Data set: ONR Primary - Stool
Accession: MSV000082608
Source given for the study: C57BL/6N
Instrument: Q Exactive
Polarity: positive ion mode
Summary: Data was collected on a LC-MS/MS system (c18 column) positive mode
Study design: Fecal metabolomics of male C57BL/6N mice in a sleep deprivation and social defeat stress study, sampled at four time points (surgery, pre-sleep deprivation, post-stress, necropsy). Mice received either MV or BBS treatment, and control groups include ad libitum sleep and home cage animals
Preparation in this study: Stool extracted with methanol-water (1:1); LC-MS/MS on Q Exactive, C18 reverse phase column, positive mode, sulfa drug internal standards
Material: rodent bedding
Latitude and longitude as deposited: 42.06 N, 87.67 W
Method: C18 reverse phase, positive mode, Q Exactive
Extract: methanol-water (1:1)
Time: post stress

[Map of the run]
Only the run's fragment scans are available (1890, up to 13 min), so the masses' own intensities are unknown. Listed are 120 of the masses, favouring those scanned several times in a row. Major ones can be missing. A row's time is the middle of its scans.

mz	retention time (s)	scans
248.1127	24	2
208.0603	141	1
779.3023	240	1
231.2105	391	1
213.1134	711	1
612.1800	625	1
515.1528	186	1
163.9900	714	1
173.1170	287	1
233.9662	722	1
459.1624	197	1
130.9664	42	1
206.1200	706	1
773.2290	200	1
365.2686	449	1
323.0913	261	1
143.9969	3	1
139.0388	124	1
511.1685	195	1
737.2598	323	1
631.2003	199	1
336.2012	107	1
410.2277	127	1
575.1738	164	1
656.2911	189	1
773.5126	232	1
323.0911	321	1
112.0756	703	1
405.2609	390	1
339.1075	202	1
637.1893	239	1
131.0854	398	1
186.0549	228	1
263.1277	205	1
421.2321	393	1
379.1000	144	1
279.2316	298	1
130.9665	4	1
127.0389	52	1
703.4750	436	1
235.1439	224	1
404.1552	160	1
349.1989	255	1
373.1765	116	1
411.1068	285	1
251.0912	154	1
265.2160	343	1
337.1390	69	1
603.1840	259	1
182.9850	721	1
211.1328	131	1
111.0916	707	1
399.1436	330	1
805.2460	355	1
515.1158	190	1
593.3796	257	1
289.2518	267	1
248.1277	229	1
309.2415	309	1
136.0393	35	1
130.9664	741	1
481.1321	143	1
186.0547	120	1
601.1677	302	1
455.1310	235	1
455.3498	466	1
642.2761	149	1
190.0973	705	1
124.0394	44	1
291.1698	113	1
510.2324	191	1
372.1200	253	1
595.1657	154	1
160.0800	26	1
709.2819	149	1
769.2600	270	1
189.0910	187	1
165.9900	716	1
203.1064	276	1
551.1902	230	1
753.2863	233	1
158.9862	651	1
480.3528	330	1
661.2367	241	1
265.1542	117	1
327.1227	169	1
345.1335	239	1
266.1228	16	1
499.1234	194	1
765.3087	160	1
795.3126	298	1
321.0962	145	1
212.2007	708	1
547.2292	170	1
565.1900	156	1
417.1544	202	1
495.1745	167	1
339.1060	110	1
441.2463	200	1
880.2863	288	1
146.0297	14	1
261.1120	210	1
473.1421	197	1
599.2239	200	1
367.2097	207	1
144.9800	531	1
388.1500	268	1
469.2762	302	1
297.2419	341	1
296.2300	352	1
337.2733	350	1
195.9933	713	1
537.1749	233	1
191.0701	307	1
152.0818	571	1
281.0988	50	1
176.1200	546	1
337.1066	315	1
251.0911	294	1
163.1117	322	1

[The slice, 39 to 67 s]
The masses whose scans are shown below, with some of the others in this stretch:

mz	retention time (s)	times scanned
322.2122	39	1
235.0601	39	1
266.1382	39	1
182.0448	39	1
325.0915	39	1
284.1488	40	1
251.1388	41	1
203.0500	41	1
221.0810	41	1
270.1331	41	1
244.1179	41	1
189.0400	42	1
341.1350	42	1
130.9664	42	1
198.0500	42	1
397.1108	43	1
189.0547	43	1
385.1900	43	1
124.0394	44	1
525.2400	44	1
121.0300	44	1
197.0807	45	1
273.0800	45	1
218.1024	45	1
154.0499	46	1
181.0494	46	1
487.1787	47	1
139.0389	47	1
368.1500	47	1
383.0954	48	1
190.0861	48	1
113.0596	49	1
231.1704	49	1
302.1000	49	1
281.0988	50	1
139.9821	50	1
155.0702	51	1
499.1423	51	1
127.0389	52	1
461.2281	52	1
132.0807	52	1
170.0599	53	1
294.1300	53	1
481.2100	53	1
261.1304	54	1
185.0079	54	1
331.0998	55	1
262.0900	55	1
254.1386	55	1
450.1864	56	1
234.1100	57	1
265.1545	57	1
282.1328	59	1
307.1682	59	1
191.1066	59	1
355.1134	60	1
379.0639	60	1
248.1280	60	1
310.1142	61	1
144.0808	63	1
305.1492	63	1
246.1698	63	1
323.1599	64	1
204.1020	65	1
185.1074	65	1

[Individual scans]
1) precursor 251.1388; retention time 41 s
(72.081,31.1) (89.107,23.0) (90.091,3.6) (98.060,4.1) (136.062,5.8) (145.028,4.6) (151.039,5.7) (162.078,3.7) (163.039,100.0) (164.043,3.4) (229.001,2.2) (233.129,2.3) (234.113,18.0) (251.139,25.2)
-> Formula C13H18N2O3, ion [M+H]+. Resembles Caffeoyl putrescin (NCCCCNC(=O)C=Cc1ccc(O)c(O)c1) but not peak for peak; possibly an isomer.

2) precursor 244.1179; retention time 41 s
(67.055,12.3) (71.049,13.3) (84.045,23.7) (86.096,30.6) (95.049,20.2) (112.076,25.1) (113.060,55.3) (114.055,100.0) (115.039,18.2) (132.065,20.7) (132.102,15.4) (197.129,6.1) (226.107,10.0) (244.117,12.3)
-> C11H18NO5+; most likely C11H17NO5 as [M+H]+. No structure assigned. (p = 0.73)

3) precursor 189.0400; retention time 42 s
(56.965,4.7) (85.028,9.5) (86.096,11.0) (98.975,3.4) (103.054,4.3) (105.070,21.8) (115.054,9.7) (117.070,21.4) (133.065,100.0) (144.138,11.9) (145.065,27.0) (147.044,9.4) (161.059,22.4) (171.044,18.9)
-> Small ions: 85.028 C4H5O2+.

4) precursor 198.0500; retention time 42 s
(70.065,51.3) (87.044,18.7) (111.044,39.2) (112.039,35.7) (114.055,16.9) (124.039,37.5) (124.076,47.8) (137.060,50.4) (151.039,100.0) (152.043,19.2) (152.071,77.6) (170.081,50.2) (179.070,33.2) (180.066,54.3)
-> Small ions: 124.039 C6H6NO2+, 114.055 C5H8NO2+, 112.039 C5H6NO2+, 87.044 C4H7O2+.

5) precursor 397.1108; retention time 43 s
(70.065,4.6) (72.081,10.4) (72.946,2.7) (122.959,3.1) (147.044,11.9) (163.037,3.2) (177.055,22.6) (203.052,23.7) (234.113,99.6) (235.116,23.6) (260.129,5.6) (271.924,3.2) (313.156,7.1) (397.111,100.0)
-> Small ions: 72.081 C4H10N+.

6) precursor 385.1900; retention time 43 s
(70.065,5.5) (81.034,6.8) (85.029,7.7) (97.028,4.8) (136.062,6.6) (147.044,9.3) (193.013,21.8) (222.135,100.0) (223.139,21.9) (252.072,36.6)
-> Small ions: 136.062 C5H6N5+, 85.029 C4H5O2+, 81.034 C5H5O+, 70.065 C4H8N+.

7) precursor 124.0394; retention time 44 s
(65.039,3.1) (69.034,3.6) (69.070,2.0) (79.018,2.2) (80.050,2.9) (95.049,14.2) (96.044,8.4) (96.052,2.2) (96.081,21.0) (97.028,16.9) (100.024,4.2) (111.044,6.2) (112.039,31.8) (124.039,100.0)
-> The ion is C6H6NO2+. (p = 1.00)

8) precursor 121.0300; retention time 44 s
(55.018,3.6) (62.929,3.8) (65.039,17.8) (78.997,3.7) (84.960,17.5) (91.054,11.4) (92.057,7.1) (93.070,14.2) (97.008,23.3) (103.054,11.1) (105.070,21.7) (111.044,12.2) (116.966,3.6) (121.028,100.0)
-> Best ion formula, uncertain: C7H5O2+.

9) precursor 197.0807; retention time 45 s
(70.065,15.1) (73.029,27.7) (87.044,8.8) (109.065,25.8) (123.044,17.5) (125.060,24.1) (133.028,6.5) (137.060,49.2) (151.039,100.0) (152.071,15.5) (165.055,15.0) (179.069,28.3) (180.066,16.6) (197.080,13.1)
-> Level 4: C10H12O4 | [M+H]+.

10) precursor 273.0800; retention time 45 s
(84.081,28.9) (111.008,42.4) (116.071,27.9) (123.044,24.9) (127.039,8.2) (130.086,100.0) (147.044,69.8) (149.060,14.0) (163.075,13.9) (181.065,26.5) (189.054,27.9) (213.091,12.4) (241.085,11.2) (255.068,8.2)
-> Small ions: 127.039 C6H7O3+, 123.044 C7H7O2+, 111.008 C5H3O3+.

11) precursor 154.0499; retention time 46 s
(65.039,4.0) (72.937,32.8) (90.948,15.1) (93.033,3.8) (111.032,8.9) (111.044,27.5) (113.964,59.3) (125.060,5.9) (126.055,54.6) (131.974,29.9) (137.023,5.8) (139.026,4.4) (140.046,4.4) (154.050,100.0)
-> Precursor loses CO to 126.055, HNCO to 111.044. Best ion formula, uncertain: C7H8NO3+. The call may need more than this one scan.

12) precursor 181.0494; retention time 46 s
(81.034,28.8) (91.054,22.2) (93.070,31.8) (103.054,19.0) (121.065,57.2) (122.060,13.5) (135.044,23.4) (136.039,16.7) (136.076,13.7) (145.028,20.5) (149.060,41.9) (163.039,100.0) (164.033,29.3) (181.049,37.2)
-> The ion is C9H9O4+. (p = 1.00)

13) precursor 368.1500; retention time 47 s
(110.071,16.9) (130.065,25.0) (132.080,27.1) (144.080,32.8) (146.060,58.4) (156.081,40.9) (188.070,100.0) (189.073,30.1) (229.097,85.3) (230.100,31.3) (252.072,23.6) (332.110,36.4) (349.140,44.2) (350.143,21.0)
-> Small ions: 156.081 C11H10N+, 144.080 C10H10N+, 132.080 C9H10N+, 130.065 C9H8N+, 110.071 C5H8N3+. Commonly read as 130.065 (indole methylene), 110.071 (histidine immonium), though other structures fit.

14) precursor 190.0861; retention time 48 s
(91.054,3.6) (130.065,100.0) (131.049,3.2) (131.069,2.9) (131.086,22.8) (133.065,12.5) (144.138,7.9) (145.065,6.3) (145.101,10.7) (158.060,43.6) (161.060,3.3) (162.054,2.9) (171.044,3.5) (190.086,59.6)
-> C11H12NO2+; most likely C11H11NO2 as [M+H]+. No structure assigned. (p = 0.93)

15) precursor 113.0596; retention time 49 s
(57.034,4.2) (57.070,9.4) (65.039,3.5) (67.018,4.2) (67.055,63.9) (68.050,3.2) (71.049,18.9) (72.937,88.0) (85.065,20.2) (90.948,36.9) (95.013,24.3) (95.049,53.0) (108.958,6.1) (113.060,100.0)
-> Precursor loses H2O to 95.049, CO to 85.065, C2H2O to 71.049, CH2O2 to 67.055. C6H9O2+; most likely C6H8O2 as [M+H]+. No structure assigned. (p = 0.83)

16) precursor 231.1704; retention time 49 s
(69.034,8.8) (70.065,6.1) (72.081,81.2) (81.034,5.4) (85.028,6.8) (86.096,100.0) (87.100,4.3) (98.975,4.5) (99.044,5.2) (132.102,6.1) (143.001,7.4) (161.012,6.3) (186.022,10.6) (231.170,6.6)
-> Tentative: ValylIsoleucine (C11H22N2O3, [M+H]+), CCC(C)C(NC(=O)C(N)C(C)C)C(=O)O, or a close isomer. The spectrum does not separate it from Leucylvaline (CC(C)CC(N)C(=O)NC(C(=O)O)C(C)C).

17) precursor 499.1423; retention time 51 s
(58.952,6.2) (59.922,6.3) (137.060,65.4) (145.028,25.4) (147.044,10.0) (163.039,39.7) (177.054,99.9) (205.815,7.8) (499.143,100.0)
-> Small ions: 137.060 C8H9O2+. Formula candidates: C20H28NaO13+, score 0.64; C26H27O8S+, score 0.20; C15H32O16P+, score 0.13. Top candidate: [M+Na]+ of C20H28O13.

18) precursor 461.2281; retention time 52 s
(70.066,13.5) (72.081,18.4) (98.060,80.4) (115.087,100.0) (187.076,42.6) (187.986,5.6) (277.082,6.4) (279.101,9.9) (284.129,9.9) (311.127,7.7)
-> Small ions: 115.087 C5H11N2O+, 98.060 C5H8NO+, 70.066 C4H8N+.

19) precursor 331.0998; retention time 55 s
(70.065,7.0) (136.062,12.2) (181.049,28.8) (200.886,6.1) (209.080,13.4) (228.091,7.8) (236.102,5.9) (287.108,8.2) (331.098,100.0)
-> Small ions: 136.062 C5H6N5+, 70.065 C4H8N+. Commonly read as 136.062 (protonated adenine), 70.065 (proline immonium), though other structures fit.

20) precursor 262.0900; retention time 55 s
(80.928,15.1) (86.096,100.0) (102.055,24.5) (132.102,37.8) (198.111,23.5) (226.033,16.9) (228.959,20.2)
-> Small ions: 132.102 C6H14NO2+, 102.055 C4H8NO2+. Formula candidates: C14H16NO2S+, score 0.23.

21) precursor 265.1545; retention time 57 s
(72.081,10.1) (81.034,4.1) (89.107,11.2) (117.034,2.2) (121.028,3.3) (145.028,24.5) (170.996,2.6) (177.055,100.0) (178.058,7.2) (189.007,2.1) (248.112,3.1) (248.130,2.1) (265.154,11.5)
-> Neutral formula C14H20N2O3 ([M+H]+); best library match Feruloylputrescine, SMILES COc1cc(C=CC(=O)NCCCCN)ccc1O.

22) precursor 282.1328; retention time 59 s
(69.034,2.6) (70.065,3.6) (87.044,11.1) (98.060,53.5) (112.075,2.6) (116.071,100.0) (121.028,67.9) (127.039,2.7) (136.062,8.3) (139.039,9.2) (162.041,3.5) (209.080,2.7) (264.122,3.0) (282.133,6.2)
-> C14H20NO5+; most likely C14H19NO5 as [M+H]+. No structure assigned. (p = 0.93) Likely class: Carboxylic acids and derivatives.

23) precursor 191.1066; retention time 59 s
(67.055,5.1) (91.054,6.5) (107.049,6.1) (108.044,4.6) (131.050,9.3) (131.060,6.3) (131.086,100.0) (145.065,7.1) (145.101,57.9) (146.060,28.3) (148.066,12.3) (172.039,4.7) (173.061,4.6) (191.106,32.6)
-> The ion is C12H15O2+. (p = 1.00)

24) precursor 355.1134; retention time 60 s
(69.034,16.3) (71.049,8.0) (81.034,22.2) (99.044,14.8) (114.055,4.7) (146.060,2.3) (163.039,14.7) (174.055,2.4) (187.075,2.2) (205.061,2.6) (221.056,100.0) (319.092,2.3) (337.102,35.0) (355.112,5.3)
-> C15H19N2O8+; most likely C15H18N2O8 as [M+H]+. No structure assigned. (p = 0.96)

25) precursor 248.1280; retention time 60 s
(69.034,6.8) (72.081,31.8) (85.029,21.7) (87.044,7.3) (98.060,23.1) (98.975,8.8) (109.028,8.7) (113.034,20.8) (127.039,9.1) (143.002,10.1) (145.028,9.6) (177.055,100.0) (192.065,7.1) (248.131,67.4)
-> Comes out with scan 21, and the two masses fit one molecule, C14H20N2O3, as [M+H]+ there and [M+H-NH3]+ here. Going by this scan only: Small ions: 127.039 C6H7O3+, 109.028 C6H5O2+, 98.060 C5H8NO+, 85.029 C4H5O2+, 72.081 C4H10N+. Formula candidates: C14H18NO3+, score 0.63. Top candidate: [M+H]+ of C14H17NO3.

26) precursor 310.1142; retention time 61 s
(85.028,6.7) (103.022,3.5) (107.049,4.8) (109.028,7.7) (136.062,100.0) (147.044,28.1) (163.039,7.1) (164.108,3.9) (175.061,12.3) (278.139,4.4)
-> C12H16N5O5+; most likely C12H15N5O5 as [M+H]+. No structure assigned. (p = 0.93). Likely class: Purine nucleosides.
Candidates for C12H15N5O5 [M+H]+, with the chance of each:
- CC(=O)OC1C(O)C(CO)OC1n1cnc2c(N)ncnc21 9%
- CC(=O)OC1C(CO)OC(n2cnc3c(N)ncnc32)C1O 8%
- something else 83%

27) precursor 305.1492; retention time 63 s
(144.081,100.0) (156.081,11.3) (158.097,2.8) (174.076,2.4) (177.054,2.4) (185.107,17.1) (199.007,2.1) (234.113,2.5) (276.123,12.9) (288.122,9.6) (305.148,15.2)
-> The ion is C16H21N2O4+. (p = 0.99)

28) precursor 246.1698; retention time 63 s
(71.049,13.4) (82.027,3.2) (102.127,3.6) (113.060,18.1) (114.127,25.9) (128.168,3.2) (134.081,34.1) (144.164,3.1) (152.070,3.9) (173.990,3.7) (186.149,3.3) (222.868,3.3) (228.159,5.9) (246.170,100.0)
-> The ion is C12H24NO4+. (p = 0.99)

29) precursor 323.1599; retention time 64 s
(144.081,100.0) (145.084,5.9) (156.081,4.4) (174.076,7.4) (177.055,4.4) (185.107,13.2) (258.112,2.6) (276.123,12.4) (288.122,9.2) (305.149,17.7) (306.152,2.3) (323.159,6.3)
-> C16H23N2O5+; most likely C16H22N2O5 as [M+H]+. No structure assigned. (p = 0.98).
Candidates for C16H22N2O5 [M+H]+, with the chance of each:
- OCC1OC(O)C(NCCc2c[nH]c3ccccc23)C(O)C1O (in silico) 7%
- NCCc1cn(C2OC(CO)C(O)C(O)C2O)c2ccccc12 6%
- OCC1OC(NCCc2c[nH]c3ccccc23)C(O)C(O)C1O (in silico) 3%
- something else 84%

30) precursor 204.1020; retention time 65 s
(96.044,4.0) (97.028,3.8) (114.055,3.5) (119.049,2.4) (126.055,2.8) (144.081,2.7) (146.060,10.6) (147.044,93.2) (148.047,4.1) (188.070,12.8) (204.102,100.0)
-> The ion is C12H14NO2+. (p = 0.99)

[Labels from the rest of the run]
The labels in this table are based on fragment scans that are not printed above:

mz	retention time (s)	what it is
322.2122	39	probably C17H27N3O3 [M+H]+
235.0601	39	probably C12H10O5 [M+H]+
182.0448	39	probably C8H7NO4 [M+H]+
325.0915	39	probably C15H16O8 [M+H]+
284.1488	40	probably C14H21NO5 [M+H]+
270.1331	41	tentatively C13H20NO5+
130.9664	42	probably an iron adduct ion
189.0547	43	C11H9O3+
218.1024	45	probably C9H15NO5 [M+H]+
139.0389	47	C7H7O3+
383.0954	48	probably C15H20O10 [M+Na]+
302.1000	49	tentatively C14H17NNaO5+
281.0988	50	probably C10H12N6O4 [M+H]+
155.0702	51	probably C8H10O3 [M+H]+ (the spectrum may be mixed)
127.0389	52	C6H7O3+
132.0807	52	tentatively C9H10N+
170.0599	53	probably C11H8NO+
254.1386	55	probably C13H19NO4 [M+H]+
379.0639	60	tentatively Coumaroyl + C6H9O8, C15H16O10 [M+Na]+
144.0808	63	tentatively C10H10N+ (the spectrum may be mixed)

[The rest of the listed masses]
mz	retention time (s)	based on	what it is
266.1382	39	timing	probably [M+H-H2O]+ of the molecule that gives 284.1488 (C14H21NO5)
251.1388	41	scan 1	tentatively Caffeoyl putrescin or an isomer, C13H18N2O3 [M+H]+
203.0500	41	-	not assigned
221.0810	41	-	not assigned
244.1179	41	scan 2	probably C11H17NO5 [M+H]+
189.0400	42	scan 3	not assigned
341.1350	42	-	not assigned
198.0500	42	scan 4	not assigned
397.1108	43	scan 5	not assigned
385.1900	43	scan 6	not assigned
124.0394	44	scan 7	C6H6NO2+
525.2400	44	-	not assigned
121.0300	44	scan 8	tentatively C7H5O2+
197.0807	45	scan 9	probably C10H12O4 [M+H]+
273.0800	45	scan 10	not assigned
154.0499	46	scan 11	tentatively C7H8NO3+
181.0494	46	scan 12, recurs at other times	C9H9O4+ (perhaps background, or a peak's tail)
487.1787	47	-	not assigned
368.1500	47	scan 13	not assigned
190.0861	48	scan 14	probably C11H11NO2 [M+H]+
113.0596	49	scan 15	probably C6H8O2 [M+H]+
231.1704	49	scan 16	tentatively ValylIsoleucine or an isomer, C11H22N2O3 [M+H]+
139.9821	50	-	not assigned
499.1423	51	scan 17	not assigned
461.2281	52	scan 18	not assigned
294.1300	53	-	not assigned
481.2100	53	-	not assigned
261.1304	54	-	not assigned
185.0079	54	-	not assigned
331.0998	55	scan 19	not assigned
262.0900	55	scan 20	not assigned
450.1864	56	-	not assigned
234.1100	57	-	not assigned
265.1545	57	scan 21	putatively Feruloylputrescine, C14H20N2O3 [M+H]+
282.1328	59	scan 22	probably C14H19NO5 [M+H]+
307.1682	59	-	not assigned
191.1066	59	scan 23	C12H15O2+
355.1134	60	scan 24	probably C15H18N2O8 [M+H]+
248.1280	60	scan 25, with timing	probably [M+H-NH3]+ of the molecule that gives 265.1545 (putatively Feruloylputrescine)
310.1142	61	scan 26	probably C12H15N5O5 [M+H]+
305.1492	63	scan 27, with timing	probably [M+H-H2O]+ of the molecule that gives 323.1599 (C16H22N2O5)
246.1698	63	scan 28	C12H24NO4+
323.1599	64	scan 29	probably C16H22N2O5 [M+H]+
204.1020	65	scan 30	C12H14NO2+
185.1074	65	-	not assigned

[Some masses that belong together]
- At 40 s, 2 masses probably come from one molecule, C14H21NO5: 284.1488 [M+H]+ and 266.1382 [M+H-H2O]+.
- At 57 s, 2 masses probably come from one molecule, putatively Feruloylputrescine (C14H20N2O3): 265.1545 [M+H]+ and 248.1280 [M+H-NH3]+.
- At 64 s, 2 masses probably come from one molecule, C16H22N2O5: 323.1599 [M+H]+ and 305.1492 [M+H-H2O]+.